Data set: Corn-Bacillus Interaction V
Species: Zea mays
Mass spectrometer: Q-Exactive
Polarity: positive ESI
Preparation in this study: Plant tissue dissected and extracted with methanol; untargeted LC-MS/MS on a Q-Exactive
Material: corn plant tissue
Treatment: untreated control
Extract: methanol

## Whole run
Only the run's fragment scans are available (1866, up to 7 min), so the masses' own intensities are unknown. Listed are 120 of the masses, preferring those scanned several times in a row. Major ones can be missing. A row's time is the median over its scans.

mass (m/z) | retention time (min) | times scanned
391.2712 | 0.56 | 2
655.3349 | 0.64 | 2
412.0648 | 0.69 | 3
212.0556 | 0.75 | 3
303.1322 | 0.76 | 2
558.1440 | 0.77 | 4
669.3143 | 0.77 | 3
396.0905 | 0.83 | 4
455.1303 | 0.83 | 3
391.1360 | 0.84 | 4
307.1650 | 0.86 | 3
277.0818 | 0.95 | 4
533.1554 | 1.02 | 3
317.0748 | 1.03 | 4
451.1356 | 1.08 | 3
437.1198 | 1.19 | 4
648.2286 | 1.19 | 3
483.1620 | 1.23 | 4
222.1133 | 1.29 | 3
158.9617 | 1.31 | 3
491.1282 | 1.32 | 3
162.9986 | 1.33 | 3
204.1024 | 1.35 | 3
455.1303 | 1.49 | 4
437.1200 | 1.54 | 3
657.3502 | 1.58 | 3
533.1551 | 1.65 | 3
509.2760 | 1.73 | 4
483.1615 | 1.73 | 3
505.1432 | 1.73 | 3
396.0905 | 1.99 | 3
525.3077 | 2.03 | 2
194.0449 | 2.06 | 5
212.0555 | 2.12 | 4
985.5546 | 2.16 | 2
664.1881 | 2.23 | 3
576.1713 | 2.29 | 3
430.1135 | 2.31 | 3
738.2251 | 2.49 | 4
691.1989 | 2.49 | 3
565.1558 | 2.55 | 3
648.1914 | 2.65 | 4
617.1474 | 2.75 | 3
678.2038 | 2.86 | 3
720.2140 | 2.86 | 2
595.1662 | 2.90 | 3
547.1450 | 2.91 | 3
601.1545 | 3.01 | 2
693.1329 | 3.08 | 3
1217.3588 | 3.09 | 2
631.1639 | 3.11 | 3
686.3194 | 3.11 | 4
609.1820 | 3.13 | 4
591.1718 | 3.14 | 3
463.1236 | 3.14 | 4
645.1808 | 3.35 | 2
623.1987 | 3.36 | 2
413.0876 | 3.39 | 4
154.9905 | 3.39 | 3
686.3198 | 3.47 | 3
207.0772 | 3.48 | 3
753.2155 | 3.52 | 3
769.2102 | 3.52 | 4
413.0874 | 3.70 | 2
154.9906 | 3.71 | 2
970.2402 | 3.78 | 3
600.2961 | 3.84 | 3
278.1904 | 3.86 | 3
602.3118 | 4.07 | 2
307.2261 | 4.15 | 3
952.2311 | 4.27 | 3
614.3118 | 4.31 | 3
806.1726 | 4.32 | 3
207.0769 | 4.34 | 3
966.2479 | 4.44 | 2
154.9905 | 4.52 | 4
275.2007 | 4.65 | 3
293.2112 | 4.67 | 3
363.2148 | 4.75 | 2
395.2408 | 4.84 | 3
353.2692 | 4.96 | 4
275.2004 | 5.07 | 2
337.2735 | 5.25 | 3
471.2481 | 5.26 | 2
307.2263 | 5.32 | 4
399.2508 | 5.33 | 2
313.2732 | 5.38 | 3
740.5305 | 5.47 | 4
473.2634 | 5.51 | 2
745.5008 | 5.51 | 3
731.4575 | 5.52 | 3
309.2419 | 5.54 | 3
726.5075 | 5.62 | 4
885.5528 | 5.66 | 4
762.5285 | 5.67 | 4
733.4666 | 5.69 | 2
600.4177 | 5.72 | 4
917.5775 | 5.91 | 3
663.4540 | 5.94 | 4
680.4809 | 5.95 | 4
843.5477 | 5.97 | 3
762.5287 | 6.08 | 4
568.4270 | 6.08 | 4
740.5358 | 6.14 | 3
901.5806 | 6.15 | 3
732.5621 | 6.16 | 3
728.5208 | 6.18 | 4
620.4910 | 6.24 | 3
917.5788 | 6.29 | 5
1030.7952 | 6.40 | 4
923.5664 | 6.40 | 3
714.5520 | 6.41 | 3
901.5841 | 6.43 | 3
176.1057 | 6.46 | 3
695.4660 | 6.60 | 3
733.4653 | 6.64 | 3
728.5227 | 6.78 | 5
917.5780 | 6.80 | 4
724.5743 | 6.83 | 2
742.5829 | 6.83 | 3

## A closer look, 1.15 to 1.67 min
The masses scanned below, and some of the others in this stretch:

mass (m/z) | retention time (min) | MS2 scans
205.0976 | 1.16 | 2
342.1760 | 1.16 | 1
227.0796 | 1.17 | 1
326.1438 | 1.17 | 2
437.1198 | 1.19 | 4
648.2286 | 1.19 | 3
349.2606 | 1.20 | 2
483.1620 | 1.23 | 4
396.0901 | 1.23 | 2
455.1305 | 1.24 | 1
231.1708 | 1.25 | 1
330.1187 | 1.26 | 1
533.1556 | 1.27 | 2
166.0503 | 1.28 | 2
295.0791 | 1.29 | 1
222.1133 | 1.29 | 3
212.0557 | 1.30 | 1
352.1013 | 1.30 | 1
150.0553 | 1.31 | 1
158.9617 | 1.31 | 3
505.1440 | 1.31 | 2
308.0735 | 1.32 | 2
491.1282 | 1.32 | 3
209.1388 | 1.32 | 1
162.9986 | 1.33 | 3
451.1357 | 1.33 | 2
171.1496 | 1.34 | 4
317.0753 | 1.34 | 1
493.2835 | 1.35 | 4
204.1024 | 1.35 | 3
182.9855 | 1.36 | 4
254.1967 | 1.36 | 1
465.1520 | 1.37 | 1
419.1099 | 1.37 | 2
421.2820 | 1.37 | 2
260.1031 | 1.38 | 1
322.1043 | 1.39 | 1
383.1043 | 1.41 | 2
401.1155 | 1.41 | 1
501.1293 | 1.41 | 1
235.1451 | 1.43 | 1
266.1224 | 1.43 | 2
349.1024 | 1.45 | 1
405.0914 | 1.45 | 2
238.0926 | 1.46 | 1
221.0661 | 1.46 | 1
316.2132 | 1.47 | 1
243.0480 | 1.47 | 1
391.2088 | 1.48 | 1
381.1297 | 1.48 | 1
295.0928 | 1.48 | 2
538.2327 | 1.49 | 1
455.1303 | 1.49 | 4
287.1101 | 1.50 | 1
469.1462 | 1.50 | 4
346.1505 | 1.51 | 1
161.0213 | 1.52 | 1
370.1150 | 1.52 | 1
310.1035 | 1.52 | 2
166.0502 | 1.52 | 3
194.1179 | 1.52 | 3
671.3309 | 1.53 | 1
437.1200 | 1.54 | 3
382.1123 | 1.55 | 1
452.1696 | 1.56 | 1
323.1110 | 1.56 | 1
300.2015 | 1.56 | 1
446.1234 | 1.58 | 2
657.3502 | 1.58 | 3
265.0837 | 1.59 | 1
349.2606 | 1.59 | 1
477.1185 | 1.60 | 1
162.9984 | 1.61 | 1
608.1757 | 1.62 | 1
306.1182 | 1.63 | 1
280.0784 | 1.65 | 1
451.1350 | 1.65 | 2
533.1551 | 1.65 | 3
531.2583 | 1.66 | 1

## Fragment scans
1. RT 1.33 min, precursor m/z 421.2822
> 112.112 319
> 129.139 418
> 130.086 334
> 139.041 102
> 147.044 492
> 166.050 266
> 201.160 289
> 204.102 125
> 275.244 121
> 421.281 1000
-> Likely formula C22H36N4O4 ([M+H]+, ion C22H37N4O4+). (p = 0.87).
Assigned peaks: m/z 112.112 C7H14N+; m/z 129.139 C7H17N2+; m/z 130.086 C6H12NO2+; m/z 147.044 C9H7O2+; m/z 166.050 C8H8NO3+; m/z 201.160 C10H21N2O2+; m/z 204.102 C12H14NO2+; m/z 275.244 C13H31N4O2+; m/z 421.281 C22H37N4O4+ precursor

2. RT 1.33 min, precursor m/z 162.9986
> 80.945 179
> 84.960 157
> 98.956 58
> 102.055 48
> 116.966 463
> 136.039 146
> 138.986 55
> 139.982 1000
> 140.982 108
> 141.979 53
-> Likely inorganic or metal-containing ion. (p = 0.80)

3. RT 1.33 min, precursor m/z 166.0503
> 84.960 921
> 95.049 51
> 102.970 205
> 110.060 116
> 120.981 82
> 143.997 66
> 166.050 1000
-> The ion is C8H8NO3+. Possibly formed in the source. Some main peaks are unassigned, so the spectrum may be mixed.

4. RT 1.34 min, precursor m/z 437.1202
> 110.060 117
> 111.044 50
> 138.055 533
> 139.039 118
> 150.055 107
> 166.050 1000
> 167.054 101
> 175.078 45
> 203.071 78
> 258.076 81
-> By mass alone: 139.039 C7H7O3+, 138.055 C7H8NO2+, 110.060 C6H8NO+.

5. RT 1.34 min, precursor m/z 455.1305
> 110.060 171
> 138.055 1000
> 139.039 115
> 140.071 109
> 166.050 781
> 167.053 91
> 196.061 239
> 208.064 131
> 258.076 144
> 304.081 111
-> Tentative formulas, best first: C20H27N2O6S2+, score 0.15. By mass alone: 140.071 C7H10NO2+, 139.039 C7H7O3+, 138.055 C7H8NO2+, 110.060 C6H8NO+.

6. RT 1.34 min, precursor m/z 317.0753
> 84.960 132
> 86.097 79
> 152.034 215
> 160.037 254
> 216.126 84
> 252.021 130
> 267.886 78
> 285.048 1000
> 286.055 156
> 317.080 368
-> Losses from the precursor: CH4O to 285.048. By mass alone: 86.097 C5H12N+.

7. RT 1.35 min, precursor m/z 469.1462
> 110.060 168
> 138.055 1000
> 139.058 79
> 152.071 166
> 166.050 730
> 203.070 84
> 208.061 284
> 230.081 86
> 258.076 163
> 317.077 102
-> Likely metal adduct ion. (p = 0.52)

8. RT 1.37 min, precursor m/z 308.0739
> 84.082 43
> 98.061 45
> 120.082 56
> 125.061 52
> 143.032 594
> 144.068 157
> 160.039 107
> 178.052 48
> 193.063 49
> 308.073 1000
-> By mass alone: 120.082 C8H10N+, 98.061 C5H8NO+, 84.082 C5H10N+.

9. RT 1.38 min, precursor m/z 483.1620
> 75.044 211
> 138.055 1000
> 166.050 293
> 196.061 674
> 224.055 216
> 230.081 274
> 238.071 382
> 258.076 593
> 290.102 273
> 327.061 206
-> Tentative composition C21H27N2O11+. (p = 0.62).
Assigned peaks: m/z 75.044 C3H7O2+; m/z 138.055 C7H8NO2+; m/z 166.050 C8H8NO3+; m/z 196.061 C9H10NO4+; m/z 224.055 C10H10NO5+; m/z 230.081 C13H12NO3+; m/z 238.071 C11H12NO5+; m/z 258.076 C14H12NO4+; m/z 290.102 C15H16NO5+

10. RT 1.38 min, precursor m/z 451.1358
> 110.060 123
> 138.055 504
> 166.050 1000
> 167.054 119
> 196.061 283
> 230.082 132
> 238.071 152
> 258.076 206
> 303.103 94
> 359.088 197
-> Tentative composition C20H23N2O10+. (p = 0.59).
Assigned peaks: m/z 110.060 C6H8NO+; m/z 138.055 C7H8NO2+; m/z 166.050 C8H8NO3+; m/z 196.061 C9H10NO4+; m/z 230.082 C13H12NO3+; m/z 238.071 C11H12NO5+; m/z 258.076 C14H12NO4+; m/z 359.088 C17H15N2O7+

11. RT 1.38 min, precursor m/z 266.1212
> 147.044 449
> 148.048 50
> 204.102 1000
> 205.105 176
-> Likely formula C14H20NO2S ([M]+, ion C14H20NO2S+). (p = 0.87).
Structure candidates for C14H20NO2S [M]+, most likely first: C[S+](C)CCCNC(=O)C=Cc1ccc(O)cc1 (in silico), p=0.24; something else, p=0.76
Assigned peaks: m/z 147.044 C9H7O2+; m/z 204.102 C12H14NO2+

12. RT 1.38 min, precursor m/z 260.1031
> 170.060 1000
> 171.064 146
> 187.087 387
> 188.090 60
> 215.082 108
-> Likely formula C13H13N3O3 ([M+H]+, ion C13H14N3O3+). (p = 0.86).
Assigned peaks: m/z 170.060 C11H8NO+; m/z 187.087 C11H11N2O+; m/z 215.082 C12H11N2O2+

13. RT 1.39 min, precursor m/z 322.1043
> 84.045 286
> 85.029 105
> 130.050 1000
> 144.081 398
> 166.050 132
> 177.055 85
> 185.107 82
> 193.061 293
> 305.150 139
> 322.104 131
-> The ion is C14H16N3O6+. (p = 1.00). Class: Carboxylic acids and derivatives.
Assigned peaks: m/z 84.045 C4H6NO+; m/z 85.029 C4H5O2+; m/z 130.050 C5H8NO3+; m/z 144.081 C10H10N+; m/z 166.050 C8H8NO3+; m/z 177.055 C10H9O3+; m/z 185.107 C12H13N2+; m/z 193.061 C9H9N2O3+; m/z 322.104 C14H16N3O6+ precursor

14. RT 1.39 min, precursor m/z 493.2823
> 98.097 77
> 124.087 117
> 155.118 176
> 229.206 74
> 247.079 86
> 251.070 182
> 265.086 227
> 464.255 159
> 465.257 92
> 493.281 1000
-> Tentatively O=C1C2c3cc(ccc3OC2c2ccc(O)cc2)C2CC(O)=NCCCN1CCCCNCCCN2 or a related isomer (C28H36N4O4, [M+H]+). A better scan would help confirm this. (p = 0.51).
Structure candidates for C28H36N4O4 [M+H]+, most likely first: O=C1C2c3cc(ccc3OC2c2ccc(O)cc2)C2CC(O)=NCCCN1CCCCNCCCN2, p=0.34; O=C1CC2NCCCNCCCCN(CCCN1)C(=O)C1c3c(cccc32)OC1c1ccc(O)cc1, p=0.10; O=C1CC2NCCCNCCCCN(CCCN1)C(=O)C=Cc1ccc(O)c(c1)Oc1ccc2cc1, p=0.05; something else, p=0.51
Assigned peaks: m/z 98.097 C6H12N+; m/z 124.087 C6H10N3+; m/z 155.118 C8H15N2O+; m/z 251.070 C16H11O3+; m/z 265.086 C17H13O3+; m/z 464.255 C27H34N3O4+; m/z 493.281 C28H37N4O4+ precursor

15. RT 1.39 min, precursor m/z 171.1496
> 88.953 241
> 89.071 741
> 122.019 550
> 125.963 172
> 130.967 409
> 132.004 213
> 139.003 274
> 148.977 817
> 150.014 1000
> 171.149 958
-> Tentative composition C9H19N2O+. A better scan would help confirm this. Some main peaks are unassigned, so the spectrum may be mixed.

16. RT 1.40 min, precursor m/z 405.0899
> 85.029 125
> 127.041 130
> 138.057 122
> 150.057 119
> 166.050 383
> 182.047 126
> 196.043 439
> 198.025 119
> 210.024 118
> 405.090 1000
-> Unknown.

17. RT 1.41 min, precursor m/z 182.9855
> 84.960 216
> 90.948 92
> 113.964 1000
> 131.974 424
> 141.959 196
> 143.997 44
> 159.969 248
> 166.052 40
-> Likely inorganic or metal-containing ion. (p = 0.80)

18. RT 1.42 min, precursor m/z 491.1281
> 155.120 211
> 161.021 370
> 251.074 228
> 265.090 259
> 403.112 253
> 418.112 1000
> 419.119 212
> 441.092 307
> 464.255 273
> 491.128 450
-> No annotation.

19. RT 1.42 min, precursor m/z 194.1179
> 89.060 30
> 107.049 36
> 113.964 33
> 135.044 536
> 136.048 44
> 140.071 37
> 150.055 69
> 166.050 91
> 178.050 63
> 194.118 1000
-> Likely formula C11H15NO2 ([M+H]+, ion C11H16NO2+). (p = 0.72).
Assigned peaks: m/z 107.049 C7H7O+; m/z 135.044 C8H7O2+; m/z 140.071 C7H10NO2+; m/z 150.055 C8H8NO2+; m/z 194.118 C11H16NO2+ precursor

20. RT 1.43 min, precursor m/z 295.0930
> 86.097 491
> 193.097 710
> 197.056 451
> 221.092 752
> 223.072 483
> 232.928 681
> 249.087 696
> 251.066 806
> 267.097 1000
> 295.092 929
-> Tentative composition C13H15N2O6+. (p = 0.82).
Assigned peaks: m/z 193.097 C10H13N2O2+; m/z 197.056 C8H9N2O4+; m/z 221.092 C11H13N2O3+; m/z 223.072 C10H11N2O4+; m/z 249.087 C12H13N2O4+; m/z 251.066 C11H11N2O5+; m/z 267.097 C12H15N2O5+; m/z 295.092 C13H15N2O6+ precursor

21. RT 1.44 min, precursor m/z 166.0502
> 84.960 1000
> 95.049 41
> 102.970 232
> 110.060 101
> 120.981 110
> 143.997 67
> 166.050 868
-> Reads as calcium adduct ion (CaC2H12N3O3+). (p = 0.59)

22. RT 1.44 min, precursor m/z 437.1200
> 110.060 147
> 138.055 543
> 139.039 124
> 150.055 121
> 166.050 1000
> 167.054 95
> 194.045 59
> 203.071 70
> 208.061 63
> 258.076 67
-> By mass alone: 139.039 C7H7O3+, 138.055 C7H8NO2+, 110.060 C6H8NO+.

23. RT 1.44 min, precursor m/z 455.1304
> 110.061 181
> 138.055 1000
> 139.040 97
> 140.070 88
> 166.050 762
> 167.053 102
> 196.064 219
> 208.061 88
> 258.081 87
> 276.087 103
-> By mass alone: 139.040 C7H7O3+, 138.055 C7H8NO2+.

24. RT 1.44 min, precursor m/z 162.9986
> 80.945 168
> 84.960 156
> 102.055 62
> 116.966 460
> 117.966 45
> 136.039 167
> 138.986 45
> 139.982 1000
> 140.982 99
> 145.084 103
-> Likely inorganic or metal-containing ion. (p = 0.80)

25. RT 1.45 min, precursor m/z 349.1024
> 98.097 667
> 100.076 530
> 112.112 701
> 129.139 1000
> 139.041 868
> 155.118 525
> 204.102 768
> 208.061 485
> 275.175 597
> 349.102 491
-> By mass alone: 155.118 C8H15N2O+, 129.139 C7H17N2+, 112.112 C7H14N+, 100.076 C5H10NO+, 98.097 C6H12N+.

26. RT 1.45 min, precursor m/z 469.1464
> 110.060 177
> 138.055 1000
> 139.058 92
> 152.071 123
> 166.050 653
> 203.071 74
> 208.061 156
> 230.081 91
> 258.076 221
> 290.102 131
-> Likely metal adduct ion. (p = 0.52)

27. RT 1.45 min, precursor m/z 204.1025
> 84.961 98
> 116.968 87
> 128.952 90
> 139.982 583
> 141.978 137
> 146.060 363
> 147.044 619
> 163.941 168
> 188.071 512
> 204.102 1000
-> Tentative composition C12H14NO2+.

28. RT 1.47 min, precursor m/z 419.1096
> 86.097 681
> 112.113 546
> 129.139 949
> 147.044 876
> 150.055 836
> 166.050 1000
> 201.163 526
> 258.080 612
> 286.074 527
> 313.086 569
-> Reads as calcium adduct ion (CaC15H25NO10+). A better scan would help confirm this. (p = 0.67)

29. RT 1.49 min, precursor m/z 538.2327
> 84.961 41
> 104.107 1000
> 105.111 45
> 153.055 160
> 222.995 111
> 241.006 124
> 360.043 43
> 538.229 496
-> By mass alone: 153.055 C8H9O3+, 104.107 C5H14NO+. Possible markers: 104.107 (choline).

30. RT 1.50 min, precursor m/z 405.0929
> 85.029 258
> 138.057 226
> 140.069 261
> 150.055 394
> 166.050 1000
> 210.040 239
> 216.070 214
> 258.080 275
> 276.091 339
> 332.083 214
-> By mass alone: 85.029 C4H5O2+.

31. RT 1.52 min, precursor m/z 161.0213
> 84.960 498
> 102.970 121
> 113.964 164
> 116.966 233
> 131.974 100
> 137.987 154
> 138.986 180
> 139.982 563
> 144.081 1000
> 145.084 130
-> Likely inorganic or metal-containing ion. (p = 0.80)

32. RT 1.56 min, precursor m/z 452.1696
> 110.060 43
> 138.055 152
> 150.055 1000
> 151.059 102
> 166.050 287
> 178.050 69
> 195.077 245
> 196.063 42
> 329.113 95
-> Tentative formulas, best first: C17H30N3O9S+, score 0.20. By mass alone: 138.055 C7H8NO2+.

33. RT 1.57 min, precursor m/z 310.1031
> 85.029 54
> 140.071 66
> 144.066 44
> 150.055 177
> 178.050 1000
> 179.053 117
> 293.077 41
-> The ion is C13H16N3O6+. (p = 0.98). Class: Carboxylic acids and derivatives.
Assigned peaks: m/z 85.029 C4H5O2+; m/z 140.071 C7H10NO2+; m/z 144.066 C6H10NO3+; m/z 150.055 C8H8NO2+; m/z 178.050 C9H8NO3+; m/z 293.077 C13H13N2O6+

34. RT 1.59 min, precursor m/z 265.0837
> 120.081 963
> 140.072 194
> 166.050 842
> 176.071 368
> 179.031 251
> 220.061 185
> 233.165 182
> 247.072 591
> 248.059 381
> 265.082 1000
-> The ion is C12H13N2O5+. (p = 1.00).
Assigned peaks: m/z 120.081 C8H10N+; m/z 166.050 C8H8NO3+; m/z 176.071 C10H10NO2+; m/z 220.061 C11H10NO4+; m/z 247.072 C12H11N2O4+; m/z 265.082 C12H13N2O5+ precursor

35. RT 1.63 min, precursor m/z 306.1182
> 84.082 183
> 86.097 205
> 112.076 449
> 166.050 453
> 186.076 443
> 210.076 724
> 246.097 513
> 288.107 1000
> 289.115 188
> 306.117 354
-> Tentative composition C12H20NO8+. (p = 0.76).
Assigned peaks: m/z 84.082 C5H10N+; m/z 86.097 C5H12N+; m/z 112.076 C6H10NO+; m/z 166.050 C8H8NO3+; m/z 186.076 C8H12NO4+; m/z 210.076 C10H12NO4+; m/z 246.097 C10H16NO6+; m/z 288.107 C12H18NO7+; m/z 289.115 C12H19NO7+•; m/z 306.117 C12H20NO8+ precursor

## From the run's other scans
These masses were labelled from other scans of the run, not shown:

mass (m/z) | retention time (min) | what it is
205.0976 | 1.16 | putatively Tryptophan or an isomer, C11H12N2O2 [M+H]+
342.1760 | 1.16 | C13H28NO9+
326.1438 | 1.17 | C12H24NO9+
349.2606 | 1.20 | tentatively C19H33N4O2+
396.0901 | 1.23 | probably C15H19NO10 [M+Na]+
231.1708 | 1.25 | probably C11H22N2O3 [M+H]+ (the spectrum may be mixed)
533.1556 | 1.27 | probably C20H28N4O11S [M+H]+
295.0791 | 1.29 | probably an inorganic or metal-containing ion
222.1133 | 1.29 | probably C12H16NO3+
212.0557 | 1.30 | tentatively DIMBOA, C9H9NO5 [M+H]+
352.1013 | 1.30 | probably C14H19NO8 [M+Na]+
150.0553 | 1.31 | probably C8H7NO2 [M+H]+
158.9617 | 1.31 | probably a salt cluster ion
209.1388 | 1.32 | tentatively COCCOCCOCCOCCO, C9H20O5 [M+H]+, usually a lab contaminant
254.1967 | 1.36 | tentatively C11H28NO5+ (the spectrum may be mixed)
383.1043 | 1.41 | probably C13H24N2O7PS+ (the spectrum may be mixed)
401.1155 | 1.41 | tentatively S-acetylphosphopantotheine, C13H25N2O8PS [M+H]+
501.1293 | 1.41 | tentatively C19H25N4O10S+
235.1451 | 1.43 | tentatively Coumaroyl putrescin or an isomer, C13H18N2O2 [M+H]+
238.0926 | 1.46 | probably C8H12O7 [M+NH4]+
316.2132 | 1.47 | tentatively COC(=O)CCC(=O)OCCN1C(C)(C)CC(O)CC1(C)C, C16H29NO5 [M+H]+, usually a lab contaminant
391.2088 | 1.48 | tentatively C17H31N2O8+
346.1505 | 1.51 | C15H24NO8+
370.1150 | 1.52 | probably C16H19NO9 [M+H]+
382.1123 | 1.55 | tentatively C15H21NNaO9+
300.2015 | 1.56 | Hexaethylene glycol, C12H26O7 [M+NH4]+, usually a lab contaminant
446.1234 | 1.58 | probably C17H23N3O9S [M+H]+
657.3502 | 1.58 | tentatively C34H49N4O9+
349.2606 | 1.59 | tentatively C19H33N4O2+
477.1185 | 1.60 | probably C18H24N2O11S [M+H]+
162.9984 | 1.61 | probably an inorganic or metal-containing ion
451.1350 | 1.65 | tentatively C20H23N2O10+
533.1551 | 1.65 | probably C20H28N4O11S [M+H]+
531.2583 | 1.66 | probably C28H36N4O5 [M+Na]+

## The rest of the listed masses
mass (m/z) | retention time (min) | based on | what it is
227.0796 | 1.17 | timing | probably [M+Na]+ of the molecule that gives 205.0976 (putatively Tryptophan or an isomer)
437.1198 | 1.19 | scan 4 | unassigned
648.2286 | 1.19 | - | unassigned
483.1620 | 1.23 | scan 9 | tentatively C21H27N2O11+
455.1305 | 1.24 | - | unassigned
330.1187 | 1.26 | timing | probably [M+H]+ of the molecule that gives 352.1013 (C14H19NO8)
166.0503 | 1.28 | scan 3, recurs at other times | probably C8H8NO3+ (the spectrum may be mixed) (perhaps background, or a peak's tail)
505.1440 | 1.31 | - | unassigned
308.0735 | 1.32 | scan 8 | unassigned
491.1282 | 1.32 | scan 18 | unassigned
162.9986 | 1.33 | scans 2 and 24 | probably an inorganic or metal-containing ion
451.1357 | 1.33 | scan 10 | tentatively C20H23N2O10+
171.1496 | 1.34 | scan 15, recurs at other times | tentatively C9H19N2O+ (the spectrum may be mixed) (perhaps background, or a peak's tail)
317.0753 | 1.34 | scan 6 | unassigned
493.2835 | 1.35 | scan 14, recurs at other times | tentatively O=C1C2c3cc(ccc3OC2c2ccc(O)cc2)C2CC(O)=NCCCN1CCCCNCCCN2 or an isomer, C28H36N4O4 [M+H]+ (perhaps background, or a peak's tail)
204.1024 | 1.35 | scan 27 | tentatively C12H14NO2+
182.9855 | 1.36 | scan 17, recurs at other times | probably an inorganic or metal-containing ion (perhaps background, or a peak's tail)
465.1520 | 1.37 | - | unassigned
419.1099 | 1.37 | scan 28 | probably a calcium adduct ion
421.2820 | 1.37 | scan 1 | probably C22H36N4O4 [M+H]+
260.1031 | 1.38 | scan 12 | probably C13H13N3O3 [M+H]+
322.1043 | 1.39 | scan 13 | C14H16N3O6+
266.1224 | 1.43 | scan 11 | probably C14H20NO2S [M]+
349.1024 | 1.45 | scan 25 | unassigned
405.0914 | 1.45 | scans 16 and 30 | unassigned
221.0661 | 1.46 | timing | probably [M+H]+ of the molecule that gives 238.0926 (C8H12O7)
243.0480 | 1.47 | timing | probably [M+Na]+ of the molecule that gives 238.0926 (C8H12O7)
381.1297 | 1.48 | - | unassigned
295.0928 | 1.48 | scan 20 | tentatively C13H15N2O6+
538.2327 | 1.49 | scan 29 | unassigned
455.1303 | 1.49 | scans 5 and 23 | unassigned
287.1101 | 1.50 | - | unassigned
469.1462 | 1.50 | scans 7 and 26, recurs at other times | probably a metal adduct ion (perhaps background, or a peak's tail)
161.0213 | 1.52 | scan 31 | probably an inorganic or metal-containing ion
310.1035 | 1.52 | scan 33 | C13H16N3O6+
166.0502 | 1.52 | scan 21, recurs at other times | probably a calcium adduct ion (perhaps background, or a peak's tail)
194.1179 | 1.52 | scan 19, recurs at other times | probably C11H15NO2 [M+H]+ (perhaps background, or a peak's tail)
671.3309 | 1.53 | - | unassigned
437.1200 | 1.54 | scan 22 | unassigned
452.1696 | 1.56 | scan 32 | unassigned
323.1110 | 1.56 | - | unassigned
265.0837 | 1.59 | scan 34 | C12H13N2O5+
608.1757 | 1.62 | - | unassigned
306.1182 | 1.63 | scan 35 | tentatively C12H20NO8+
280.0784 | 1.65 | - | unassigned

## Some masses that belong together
- At 1.16 min, 2 masses probably come from one molecule, putatively Tryptophan or an isomer (C11H12N2O2): 205.0976 [M+H]+ and 227.0796 [M+Na]+.
- At 1.30 min, 2 masses probably come from one molecule, C14H19NO8: 352.1013 [M+Na]+ and 330.1187 [M+H]+.
- At 1.46 min, 3 masses probably come from one molecule, C8H12O7: 238.0926 [M+NH4]+, 221.0661 [M+H]+ and 243.0480 [M+Na]+.